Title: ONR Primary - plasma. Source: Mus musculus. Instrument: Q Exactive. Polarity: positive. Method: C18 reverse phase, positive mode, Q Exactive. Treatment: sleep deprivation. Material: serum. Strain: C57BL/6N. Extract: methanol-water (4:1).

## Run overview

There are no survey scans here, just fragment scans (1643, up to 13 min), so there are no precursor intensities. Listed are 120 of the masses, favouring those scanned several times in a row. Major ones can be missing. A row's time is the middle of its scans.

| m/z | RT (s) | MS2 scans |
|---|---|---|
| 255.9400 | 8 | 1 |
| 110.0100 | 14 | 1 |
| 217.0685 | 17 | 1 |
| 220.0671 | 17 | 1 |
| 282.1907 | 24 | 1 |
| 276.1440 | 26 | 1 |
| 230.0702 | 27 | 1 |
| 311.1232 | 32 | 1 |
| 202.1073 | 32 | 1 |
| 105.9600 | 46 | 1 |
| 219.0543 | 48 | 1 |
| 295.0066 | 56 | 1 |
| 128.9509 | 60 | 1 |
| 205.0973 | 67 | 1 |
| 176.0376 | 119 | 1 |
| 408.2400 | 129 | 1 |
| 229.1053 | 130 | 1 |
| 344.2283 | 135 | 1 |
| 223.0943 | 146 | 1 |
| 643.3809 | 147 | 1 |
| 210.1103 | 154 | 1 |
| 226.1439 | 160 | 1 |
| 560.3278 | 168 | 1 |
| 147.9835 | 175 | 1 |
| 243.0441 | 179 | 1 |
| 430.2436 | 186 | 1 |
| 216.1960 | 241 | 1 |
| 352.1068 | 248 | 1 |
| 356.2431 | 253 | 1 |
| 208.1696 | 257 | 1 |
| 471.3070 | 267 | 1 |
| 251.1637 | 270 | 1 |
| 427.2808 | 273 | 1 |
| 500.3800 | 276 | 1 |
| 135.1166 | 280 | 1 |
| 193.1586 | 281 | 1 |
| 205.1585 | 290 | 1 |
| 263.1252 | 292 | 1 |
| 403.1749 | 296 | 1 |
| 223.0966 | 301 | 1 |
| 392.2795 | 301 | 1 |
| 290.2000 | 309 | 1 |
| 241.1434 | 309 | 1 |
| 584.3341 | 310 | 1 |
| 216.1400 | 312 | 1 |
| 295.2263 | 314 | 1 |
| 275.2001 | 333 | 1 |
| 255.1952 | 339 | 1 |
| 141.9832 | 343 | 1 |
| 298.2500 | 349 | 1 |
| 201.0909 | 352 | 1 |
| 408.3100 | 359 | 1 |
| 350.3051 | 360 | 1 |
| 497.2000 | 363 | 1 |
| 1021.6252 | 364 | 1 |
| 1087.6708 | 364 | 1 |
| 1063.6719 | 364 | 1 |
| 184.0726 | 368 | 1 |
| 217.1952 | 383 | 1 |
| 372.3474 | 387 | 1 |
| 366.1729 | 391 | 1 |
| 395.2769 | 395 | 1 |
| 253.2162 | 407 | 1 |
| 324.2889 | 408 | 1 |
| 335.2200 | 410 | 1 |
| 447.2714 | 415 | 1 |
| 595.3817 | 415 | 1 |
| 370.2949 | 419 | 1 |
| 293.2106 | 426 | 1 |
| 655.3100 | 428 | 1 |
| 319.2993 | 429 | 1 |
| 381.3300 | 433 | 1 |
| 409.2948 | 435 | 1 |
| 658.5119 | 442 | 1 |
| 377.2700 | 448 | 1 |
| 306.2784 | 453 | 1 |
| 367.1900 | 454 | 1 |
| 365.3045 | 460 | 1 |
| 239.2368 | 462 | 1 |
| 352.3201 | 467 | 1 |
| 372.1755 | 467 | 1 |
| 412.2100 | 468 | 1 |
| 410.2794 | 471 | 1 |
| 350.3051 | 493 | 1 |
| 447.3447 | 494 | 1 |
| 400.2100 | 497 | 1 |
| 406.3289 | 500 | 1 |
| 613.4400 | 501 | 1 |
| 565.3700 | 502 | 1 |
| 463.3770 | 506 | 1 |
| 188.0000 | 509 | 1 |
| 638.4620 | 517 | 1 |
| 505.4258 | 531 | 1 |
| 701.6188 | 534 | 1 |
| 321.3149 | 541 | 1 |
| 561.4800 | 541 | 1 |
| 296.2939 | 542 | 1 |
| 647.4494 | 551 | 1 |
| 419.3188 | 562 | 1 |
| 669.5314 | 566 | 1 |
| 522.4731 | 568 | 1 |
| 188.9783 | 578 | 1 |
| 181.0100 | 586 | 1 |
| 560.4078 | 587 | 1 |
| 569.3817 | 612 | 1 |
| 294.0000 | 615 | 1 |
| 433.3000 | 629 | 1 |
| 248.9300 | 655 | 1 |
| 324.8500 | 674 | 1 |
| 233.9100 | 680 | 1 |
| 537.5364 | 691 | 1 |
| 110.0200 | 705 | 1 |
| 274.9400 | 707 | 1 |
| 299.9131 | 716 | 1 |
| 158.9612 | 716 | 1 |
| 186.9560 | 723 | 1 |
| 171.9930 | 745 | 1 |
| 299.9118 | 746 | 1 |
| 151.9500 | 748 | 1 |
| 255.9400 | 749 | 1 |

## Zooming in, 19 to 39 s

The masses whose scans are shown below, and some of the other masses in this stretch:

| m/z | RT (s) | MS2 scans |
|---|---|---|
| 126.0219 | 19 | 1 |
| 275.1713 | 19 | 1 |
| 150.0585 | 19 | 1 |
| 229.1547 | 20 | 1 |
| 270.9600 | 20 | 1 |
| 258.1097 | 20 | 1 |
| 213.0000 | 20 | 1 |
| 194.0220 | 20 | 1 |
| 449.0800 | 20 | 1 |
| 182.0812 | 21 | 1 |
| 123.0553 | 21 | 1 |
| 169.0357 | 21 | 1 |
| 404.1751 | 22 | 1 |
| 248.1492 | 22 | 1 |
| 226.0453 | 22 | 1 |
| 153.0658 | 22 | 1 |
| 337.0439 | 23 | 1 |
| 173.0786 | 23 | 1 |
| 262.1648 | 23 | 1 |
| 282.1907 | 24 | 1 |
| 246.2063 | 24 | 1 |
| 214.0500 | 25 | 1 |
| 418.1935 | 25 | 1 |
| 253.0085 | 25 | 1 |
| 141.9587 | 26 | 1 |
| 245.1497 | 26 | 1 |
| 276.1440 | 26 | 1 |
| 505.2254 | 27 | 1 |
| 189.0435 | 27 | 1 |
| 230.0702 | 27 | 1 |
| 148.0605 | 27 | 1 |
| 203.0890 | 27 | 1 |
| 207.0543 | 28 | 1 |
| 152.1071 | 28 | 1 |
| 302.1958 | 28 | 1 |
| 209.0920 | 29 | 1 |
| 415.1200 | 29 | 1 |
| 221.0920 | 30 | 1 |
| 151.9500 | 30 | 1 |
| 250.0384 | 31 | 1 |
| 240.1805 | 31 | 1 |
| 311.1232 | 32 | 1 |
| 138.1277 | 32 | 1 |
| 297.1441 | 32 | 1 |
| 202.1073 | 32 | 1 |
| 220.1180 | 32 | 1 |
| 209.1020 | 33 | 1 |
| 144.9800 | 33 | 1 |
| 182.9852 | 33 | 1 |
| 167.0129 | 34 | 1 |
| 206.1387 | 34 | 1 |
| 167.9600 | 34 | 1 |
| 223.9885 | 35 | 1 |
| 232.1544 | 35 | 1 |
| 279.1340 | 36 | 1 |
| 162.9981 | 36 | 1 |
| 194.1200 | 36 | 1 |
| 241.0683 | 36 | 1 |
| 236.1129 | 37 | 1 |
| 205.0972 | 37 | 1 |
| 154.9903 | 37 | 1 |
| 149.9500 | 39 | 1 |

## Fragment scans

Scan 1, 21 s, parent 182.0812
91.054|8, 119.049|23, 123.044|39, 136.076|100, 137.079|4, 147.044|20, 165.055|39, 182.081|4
[M+H]+ of Tyrosine (C9H11NO3); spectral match. NC(Cc1ccc(O)cc1)C(=O)O.
Peak assignments: 182.081 C9H12NO3+ (precursor); 165.055 C9H9O3+ (NH3 lost); 147.044 C9H7O2+ (H2O + NH3 lost); 136.076 C8H10NO+ (CH2O2 lost); 123.044 C7H7O2+ (C2H5NO lost); 119.049 C8H7O+ (CH5NO2 lost); 91.054 C7H7+ (C2H5NO3 lost)

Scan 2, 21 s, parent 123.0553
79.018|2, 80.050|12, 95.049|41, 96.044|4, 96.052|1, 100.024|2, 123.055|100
The ion is C6H7N2O+.

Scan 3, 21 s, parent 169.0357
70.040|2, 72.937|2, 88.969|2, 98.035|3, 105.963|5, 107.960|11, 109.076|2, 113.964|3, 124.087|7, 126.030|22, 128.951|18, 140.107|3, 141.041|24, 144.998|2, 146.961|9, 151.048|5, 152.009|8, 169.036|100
[M+H]+ of C5H4N4O3, probably Uric acid, O=c1[nH]c(=O)c2[nH]c(O)nc2[nH]1.

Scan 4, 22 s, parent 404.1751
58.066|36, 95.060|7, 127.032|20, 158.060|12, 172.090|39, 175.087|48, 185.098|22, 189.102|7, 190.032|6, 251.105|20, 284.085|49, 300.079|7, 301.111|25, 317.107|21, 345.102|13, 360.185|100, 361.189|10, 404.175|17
Mass differences fit CO2 to 360.185, C3H9N to 345.102. Fragments with one fitting formula: 95.060 C5H7N2+, 58.066 C3H8N+. Candidate ion formulas, none certain: C19H26N5O3S+ 0.24.

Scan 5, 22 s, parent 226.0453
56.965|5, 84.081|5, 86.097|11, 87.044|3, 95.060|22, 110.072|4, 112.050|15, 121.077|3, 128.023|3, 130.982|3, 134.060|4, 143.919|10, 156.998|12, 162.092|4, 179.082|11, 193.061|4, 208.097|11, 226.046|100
Comes out with scan 1, and the two masses fit one molecule, C9H11NO3, as [M+H]+ there and [M+2Na-H]+ here. Going by this scan only: Fragments with one fitting formula: 112.050 C4H6N3O+, 95.060 C5H7N2+, 87.044 C4H7O2+.

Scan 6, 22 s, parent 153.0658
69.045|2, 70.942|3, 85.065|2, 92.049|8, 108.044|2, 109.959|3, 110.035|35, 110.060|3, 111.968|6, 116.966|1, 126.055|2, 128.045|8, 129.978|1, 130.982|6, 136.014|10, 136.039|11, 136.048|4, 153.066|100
Ion C7H9N2O2+, likely [M+H]+ of C7H8N2O2; structure open.

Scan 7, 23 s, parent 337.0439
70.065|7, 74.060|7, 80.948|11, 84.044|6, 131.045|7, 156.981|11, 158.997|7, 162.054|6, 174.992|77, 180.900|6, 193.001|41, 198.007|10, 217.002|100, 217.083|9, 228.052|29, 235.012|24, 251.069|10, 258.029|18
Mass differences fit C6H10O5 to 174.992, C6H12O6 to 156.981. Fragments with one fitting formula: 84.044 C4H6NO+, 74.060 C3H8NO+, 70.065 C4H8N+.

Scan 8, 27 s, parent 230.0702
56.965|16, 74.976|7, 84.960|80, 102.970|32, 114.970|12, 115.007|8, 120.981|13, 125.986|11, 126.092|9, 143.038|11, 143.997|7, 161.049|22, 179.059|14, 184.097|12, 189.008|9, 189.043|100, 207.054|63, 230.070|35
Reads as calcium adduct ion (CaC8H16NO4+). (p = 0.73)

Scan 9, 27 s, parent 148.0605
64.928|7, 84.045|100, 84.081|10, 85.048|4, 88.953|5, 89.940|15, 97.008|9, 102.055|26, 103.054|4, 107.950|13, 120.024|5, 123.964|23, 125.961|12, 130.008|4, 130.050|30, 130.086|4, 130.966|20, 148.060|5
[M+H]+ of C5H9NO4, probably glutamic acid, NC(CCC(=O)O)C(=O)O. (p = 0.80). Likely class: Carboxylic acids and derivatives.
Peak assignments: 148.060 C5H10NO4+ (precursor); 130.050 C5H8NO3+ (H2O lost); 102.055 C4H8NO2+ (CH2O2 lost); 84.045 C4H6NO+ (CH2O2 + H2O lost)
Chance of each structure for C5H9NO4 [M+H]+: glutamic acid, NC(CCC(=O)O)C(=O)O: 0.80; not listed: 0.20

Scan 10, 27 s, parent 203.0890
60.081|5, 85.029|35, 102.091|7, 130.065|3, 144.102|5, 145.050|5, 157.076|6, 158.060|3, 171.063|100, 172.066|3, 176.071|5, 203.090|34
Best ion formula, uncertain: C7H16NaO5+. (p = 0.69).
Peak assignments: 203.090 C7H16NaO5+ (precursor); 171.063 C6H12NaO4+ (CH4O lost); 85.029 C4H5O2+

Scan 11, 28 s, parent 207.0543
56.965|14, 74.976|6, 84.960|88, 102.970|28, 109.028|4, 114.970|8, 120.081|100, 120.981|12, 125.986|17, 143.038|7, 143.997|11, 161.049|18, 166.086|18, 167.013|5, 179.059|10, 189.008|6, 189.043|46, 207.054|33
Reads as calcium adduct ion (CaC6H15O5+). (p = 0.84)

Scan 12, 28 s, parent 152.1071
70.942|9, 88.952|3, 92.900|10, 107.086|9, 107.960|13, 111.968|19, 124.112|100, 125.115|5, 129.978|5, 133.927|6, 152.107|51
Ion C9H14NO+, likely [M+H]+ of C9H13NO; structure open. (p = 0.82).
Peak assignments: 152.107 C9H14NO+ (precursor); 124.112 C8H14N+ (CO lost); 107.086 C8H11+ (CH3NO lost)

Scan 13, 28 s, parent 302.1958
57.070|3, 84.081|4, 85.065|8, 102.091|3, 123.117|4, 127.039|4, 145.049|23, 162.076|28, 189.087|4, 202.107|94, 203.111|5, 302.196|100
[M+H]+ of C15H27NO5, probably CC1(C)CC(O)CC(C)(C)N1CCOC(=O)CCC(=O)O. (p = 0.73).
Peak assignments: 302.196 C15H28NO5+ (precursor); 202.107 C9H16NO4+; 162.076 C6H12NO4+; 145.049 C6H9O4+ from *CCOC(=O)CCC(=O)O; 127.039 C6H7O3+; 123.117 C9H15+; 85.065 C5H9O+; 84.081 C5H10N+ tetrahydropyridinium (piperidine type)
Chance of each structure for C15H27NO5 [M+H]+: CC1(C)CC(O)CC(C)(C)N1CCOC(=O)CCC(=O)O: 0.73; not listed: 0.27

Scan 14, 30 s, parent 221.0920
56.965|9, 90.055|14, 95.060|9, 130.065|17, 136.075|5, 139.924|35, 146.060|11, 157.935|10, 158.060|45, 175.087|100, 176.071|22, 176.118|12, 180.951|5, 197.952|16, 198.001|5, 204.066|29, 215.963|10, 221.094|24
Ion C11H13N2O3+, likely [M+H]+ of C11H12N2O3; structure open. (p = 0.80).
Peak assignments: 221.094 C11H13N2O3+ (precursor); 204.066 C11H10NO3+ (NH3 lost); 176.071 C10H10NO2+ (CH3NO lost); 175.087 C10H11N2O+ (CH2O2 lost); 158.060 C10H8NO+ (CH5NO2 lost); 146.060 C9H8NO+ (C2H5NO2 lost); 136.075 C8H10NO+ (C3H3NO2 lost); 130.065 C9H8N+ (C2H5NO3 lost); 95.060 C5H7N2+; 90.055 C3H8NO2+
Chance of each structure for C11H12N2O3 [M+H]+: Oxindolylalanine, NC(CC1C(=O)Nc2ccccc21)C(=O)O: 0.10; 2-hydroxy-tryptophan, NC(Cc1c(O)[nH]c2ccccc12)C(=O)O: 0.07; not listed: 0.83

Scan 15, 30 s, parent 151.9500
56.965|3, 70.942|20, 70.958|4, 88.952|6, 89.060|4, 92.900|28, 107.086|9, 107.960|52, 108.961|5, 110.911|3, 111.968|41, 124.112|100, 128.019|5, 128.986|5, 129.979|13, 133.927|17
Likely inorganic or metal-containing ion. This scan alone may not settle the call. (p = 0.78)

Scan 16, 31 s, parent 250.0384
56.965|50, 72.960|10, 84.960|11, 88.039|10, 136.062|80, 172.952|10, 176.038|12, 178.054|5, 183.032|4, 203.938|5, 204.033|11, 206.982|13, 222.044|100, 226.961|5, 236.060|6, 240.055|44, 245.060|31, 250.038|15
Mass differences fit CO to 222.044, CH2O2 to 204.033, C2H2O3 to 176.038. Fragments with one fitting formula: 136.062 C5H6N5+, 88.039 C3H6NO2+. Possible markers: 136.062 (protonated adenine).

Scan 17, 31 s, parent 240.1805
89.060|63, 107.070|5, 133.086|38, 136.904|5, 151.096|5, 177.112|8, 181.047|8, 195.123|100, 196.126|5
[M+NH4]+ of C10H22O5, probably 3,6,9,12-Tetraoxatetradecan-1-ol, CCOCCOCCOCCOCCO. (p = 0.73).
Peak assignments: 195.123 C8H19O5+ (C2H7N lost); 177.112 C8H17O4+; 151.096 C6H15O4+ from *OCCOCCOCCO; 107.070 C4H11O3+ from *OCCOCCO; 89.060 C4H9O2+
Chance of each structure for C10H22O5 [M+NH4]+: 3,6,9,12-Tetraoxatetradecan-1-ol, CCOCCOCCOCCOCCO: 0.73; not listed: 0.27

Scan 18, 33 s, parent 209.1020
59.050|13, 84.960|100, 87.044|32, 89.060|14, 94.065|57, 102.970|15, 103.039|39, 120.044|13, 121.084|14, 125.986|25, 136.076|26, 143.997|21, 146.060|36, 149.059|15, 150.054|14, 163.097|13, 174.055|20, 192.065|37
The ion is C8H17O6+. This scan alone may not settle the call. Some main peaks are unassigned, so the spectrum may be mixed.

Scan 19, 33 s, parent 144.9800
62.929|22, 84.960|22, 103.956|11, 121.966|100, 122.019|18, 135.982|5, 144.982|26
Likely inorganic or metal-containing ion. (p = 0.80)

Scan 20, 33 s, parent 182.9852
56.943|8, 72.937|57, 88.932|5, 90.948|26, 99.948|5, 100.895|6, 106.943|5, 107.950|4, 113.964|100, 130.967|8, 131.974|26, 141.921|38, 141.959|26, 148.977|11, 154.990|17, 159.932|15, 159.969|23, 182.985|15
Likely inorganic or metal-containing ion. (p = 0.80)

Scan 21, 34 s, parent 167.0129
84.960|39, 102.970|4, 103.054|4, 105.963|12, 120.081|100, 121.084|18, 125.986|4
Reads as calcium adduct ion (CaC5H7N2O2+). This scan alone may not settle the call. (p = 0.84)

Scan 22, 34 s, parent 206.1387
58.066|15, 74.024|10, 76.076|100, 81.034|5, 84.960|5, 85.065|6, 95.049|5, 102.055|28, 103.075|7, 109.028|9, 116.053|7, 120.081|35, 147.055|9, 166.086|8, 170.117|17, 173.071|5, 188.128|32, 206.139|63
[M+H]+ of C9H19NO4, probably Dexpanthenol, CC(C)(CO)C(O)C(=O)NCCCO. (p = 0.85).
Peak assignments: 206.139 C9H20NO4+ (precursor); 188.128 C9H18NO3+ (H2O lost); 170.117 C9H16NO2+ (2 H2O lost); 120.081 C8H10N+; 109.028 C6H5O2+; 103.075 C5H11O2+ from *C(O)C(C)(C)CO; 102.055 C4H8NO2+ from *C(=O)NCCCO; 95.049 C6H7O+; 85.065 C5H9O+; 81.034 C5H5O+; 76.076 C3H10NO+; 74.024 C2H4NO2+; 58.066 C3H8N+
Chance of each structure for C9H19NO4 [M+H]+: Dexpanthenol, CC(C)(CO)C(O)C(=O)NCCCO: 0.85; not listed: 0.15

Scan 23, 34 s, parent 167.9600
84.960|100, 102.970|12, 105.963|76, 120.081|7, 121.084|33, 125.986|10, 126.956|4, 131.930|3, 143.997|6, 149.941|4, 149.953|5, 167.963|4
Likely inorganic or metal-containing ion. (p = 0.80)

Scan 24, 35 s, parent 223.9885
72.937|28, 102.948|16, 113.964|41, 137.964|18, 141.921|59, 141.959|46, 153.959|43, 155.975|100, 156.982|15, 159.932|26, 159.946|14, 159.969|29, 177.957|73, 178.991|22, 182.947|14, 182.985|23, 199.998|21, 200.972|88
Likely inorganic or metal-containing ion. (p = 0.80)

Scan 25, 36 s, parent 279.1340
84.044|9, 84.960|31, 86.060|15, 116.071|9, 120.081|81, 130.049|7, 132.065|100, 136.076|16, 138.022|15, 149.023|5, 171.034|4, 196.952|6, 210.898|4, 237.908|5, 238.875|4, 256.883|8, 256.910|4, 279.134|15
[M+H]+ of C14H18N2O4; a weak lead is NC(Cc1ccccc1)C(=O)N1CC(O)CC1C(=O)O or something close to it. (p = 0.59).
Peak assignments: 279.134 C14H19N2O4+ (precursor); 149.023 C8H5O3+; 136.076 C8H10NO+; 132.065 C5H10NO3+; 130.049 C5H8NO3+; 120.081 C8H10N+; 116.071 C5H10NO2+; 86.060 C4H8NO+; 84.044 C4H6NO+

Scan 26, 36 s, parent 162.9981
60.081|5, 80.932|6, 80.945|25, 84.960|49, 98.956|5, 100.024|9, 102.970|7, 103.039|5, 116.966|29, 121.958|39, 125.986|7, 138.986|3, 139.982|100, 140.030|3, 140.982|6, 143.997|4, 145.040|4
Likely inorganic or metal-containing ion. (p = 0.80)

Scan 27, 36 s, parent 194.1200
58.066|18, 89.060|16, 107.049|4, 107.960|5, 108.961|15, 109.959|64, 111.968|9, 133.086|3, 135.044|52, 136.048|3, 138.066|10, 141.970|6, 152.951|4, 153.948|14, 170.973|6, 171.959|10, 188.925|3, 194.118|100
Ion C11H16NO2+, likely [M+H]+ of C11H15NO2; structure open.

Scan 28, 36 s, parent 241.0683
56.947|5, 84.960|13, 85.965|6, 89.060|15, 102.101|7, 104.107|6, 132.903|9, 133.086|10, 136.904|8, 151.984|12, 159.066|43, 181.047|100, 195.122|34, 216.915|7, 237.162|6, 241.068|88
Tentatively triacetin, CC(=O)OCC(COC(C)=O)OC(C)=O (C9H14O6, [M+Na]+). (p = 0.66).
Peak assignments: 241.068 C9H14NaO6+ (precursor); 181.047 C7H10NaO4+ (C2H4O2 lost); 159.066 C7H11O4+ (C2H3NaO2 lost); 133.086 C6H13O3+; 89.060 C4H9O2+
Chance of each structure for C9H14O6 [M+Na]+: triacetin, CC(=O)OCC(COC(C)=O)OC(C)=O: 0.66; 1,1-diacetyloxypropan-2-yl acetate, CC(=O)OC(C)C(OC(C)=O)OC(C)=O: 0.06; not listed: 0.28

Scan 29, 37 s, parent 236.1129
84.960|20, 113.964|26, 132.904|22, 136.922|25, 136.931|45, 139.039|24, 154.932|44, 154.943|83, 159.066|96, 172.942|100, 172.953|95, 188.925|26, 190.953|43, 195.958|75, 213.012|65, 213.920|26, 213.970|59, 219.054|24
Appears at about the same time as scan 28, and together they fit one molecule, C9H14O6, as [M+Na]+ there and [M+NH4]+ here. The ion is then C9H18NO6+.

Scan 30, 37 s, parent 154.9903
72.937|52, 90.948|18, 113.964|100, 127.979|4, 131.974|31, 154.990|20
Likely inorganic or metal-containing ion. (p = 0.80)

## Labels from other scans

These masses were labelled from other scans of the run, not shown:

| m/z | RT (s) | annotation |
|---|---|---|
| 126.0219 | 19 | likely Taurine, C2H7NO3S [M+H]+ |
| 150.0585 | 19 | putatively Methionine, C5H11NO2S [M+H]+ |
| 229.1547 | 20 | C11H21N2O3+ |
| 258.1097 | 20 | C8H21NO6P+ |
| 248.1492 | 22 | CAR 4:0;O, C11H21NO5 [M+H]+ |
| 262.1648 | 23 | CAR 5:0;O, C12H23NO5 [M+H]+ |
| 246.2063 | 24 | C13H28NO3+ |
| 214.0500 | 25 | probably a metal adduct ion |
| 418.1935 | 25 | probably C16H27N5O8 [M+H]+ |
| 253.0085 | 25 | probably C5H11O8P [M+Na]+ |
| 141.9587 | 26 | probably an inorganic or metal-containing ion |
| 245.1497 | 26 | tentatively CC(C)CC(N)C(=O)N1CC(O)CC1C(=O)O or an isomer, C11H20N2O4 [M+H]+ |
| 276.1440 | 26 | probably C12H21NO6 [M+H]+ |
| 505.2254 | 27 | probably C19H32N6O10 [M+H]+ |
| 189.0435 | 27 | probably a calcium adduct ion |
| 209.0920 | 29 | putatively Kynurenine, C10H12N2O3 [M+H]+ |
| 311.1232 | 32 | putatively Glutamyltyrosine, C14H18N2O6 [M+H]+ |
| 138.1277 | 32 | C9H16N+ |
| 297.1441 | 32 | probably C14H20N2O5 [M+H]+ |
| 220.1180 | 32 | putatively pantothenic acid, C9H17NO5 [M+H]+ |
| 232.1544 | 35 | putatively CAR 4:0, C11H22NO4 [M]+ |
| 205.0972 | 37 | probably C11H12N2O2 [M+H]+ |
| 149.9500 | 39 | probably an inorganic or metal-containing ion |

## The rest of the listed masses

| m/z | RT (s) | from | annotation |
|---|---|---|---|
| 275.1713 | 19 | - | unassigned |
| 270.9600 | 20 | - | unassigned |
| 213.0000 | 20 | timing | probably [M+2Na-H]+ of the molecule that gives 169.0357 (likely Uric acid) |
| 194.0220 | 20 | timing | probably [M+2Na-H]+ of the molecule that gives 150.0585 (putatively Methionine) |
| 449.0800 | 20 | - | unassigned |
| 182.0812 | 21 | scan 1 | putatively Tyrosine, C9H11NO3 [M+H]+ |
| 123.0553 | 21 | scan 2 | probably C6H7N2O+ |
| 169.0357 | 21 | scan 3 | likely Uric acid, C5H4N4O3 [M+H]+ |
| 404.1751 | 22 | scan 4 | unassigned |
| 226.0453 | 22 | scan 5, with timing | probably [M+2Na-H]+ of the molecule that gives 182.0812 (putatively Tyrosine) |
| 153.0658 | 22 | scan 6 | probably C7H8N2O2 [M+H]+ |
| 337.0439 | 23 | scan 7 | unassigned |
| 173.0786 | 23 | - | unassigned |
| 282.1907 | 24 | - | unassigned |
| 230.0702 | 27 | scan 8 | probably a calcium adduct ion |
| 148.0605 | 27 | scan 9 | likely glutamic acid, C5H9NO4 [M+H]+ |
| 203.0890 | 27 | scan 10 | tentatively C7H16NaO5+ |
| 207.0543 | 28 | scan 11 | probably a calcium adduct ion |
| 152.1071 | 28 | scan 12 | probably C9H13NO [M+H]+ |
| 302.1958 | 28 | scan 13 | likely CC1(C)CC(O)CC(C)(C)N1CCOC(=O)CCC(=O)O, C15H27NO5 [M+H]+, usually a lab contaminant |
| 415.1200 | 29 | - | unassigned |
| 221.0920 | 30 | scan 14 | probably C11H12N2O3 [M+H]+ |
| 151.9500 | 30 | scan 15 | probably an inorganic or metal-containing ion |
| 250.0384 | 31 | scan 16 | unassigned |
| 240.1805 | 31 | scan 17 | likely 3,6,9,12-Tetraoxatetradecan-1-ol, C10H22O5 [M+NH4]+, usually a lab contaminant |
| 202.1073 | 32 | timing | probably [M+H-H2O]+ of the molecule that gives 220.1180 (putatively pantothenic acid) |
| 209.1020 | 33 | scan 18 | probably C8H17O6+ (the spectrum may be mixed) |
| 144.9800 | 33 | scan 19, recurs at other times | probably an inorganic or metal-containing ion (perhaps background, or a peak's tail) |
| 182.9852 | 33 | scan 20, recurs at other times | probably an inorganic or metal-containing ion (perhaps background, or a peak's tail) |
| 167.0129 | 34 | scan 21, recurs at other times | probably a calcium adduct ion (perhaps background, or a peak's tail) |
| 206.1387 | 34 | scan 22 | likely Dexpanthenol, C9H19NO4 [M+H]+ |
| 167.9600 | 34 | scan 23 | probably an inorganic or metal-containing ion |
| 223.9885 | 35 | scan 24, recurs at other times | probably an inorganic or metal-containing ion (perhaps background, or a peak's tail) |
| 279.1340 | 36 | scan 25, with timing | tentatively NC(Cc1ccccc1)C(=O)N1CC(O)CC1C(=O)O or an isomer, C14H18N2O4 [M+H]+, though it may just be [M+H-H2O]+ of the molecule that gives 297.1441 (C14H20N2O5) |
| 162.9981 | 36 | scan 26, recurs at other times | probably an inorganic or metal-containing ion (perhaps background, or a peak's tail) |
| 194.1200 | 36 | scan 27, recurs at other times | probably C11H15NO2 [M+H]+ (perhaps background, or a peak's tail) |
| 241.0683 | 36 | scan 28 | tentatively triacetin, C9H14O6 [M+Na]+ |
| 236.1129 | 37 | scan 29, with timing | probably [M+NH4]+ of the molecule that gives 241.0683 (tentatively triacetin) |
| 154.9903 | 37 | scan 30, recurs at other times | probably an inorganic or metal-containing ion (perhaps background, or a peak's tail) |

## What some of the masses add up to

- At 19 s, 2 masses probably come from one molecule, putatively Methionine (C5H11NO2S): 150.0585 [M+H]+ and 194.0220 [M+2Na-H]+.
- At 21 s, 2 masses probably come from one molecule, putatively Tyrosine (C9H11NO3): 182.0812 [M+H]+ and 226.0453 [M+2Na-H]+.
- At 21 s, 2 masses probably come from one molecule, likely Uric acid (C5H4N4O3): 169.0357 [M+H]+ and 213.0000 [M+2Na-H]+.
- At 32 s, 2 masses probably come from one molecule, putatively pantothenic acid (C9H17NO5): 220.1180 [M+H]+ and 202.1073 [M+H-H2O]+.
- At 36 s, 2 masses probably come from one molecule, tentatively triacetin (C9H14O6): 241.0683 [M+Na]+ and 236.1129 [M+NH4]+.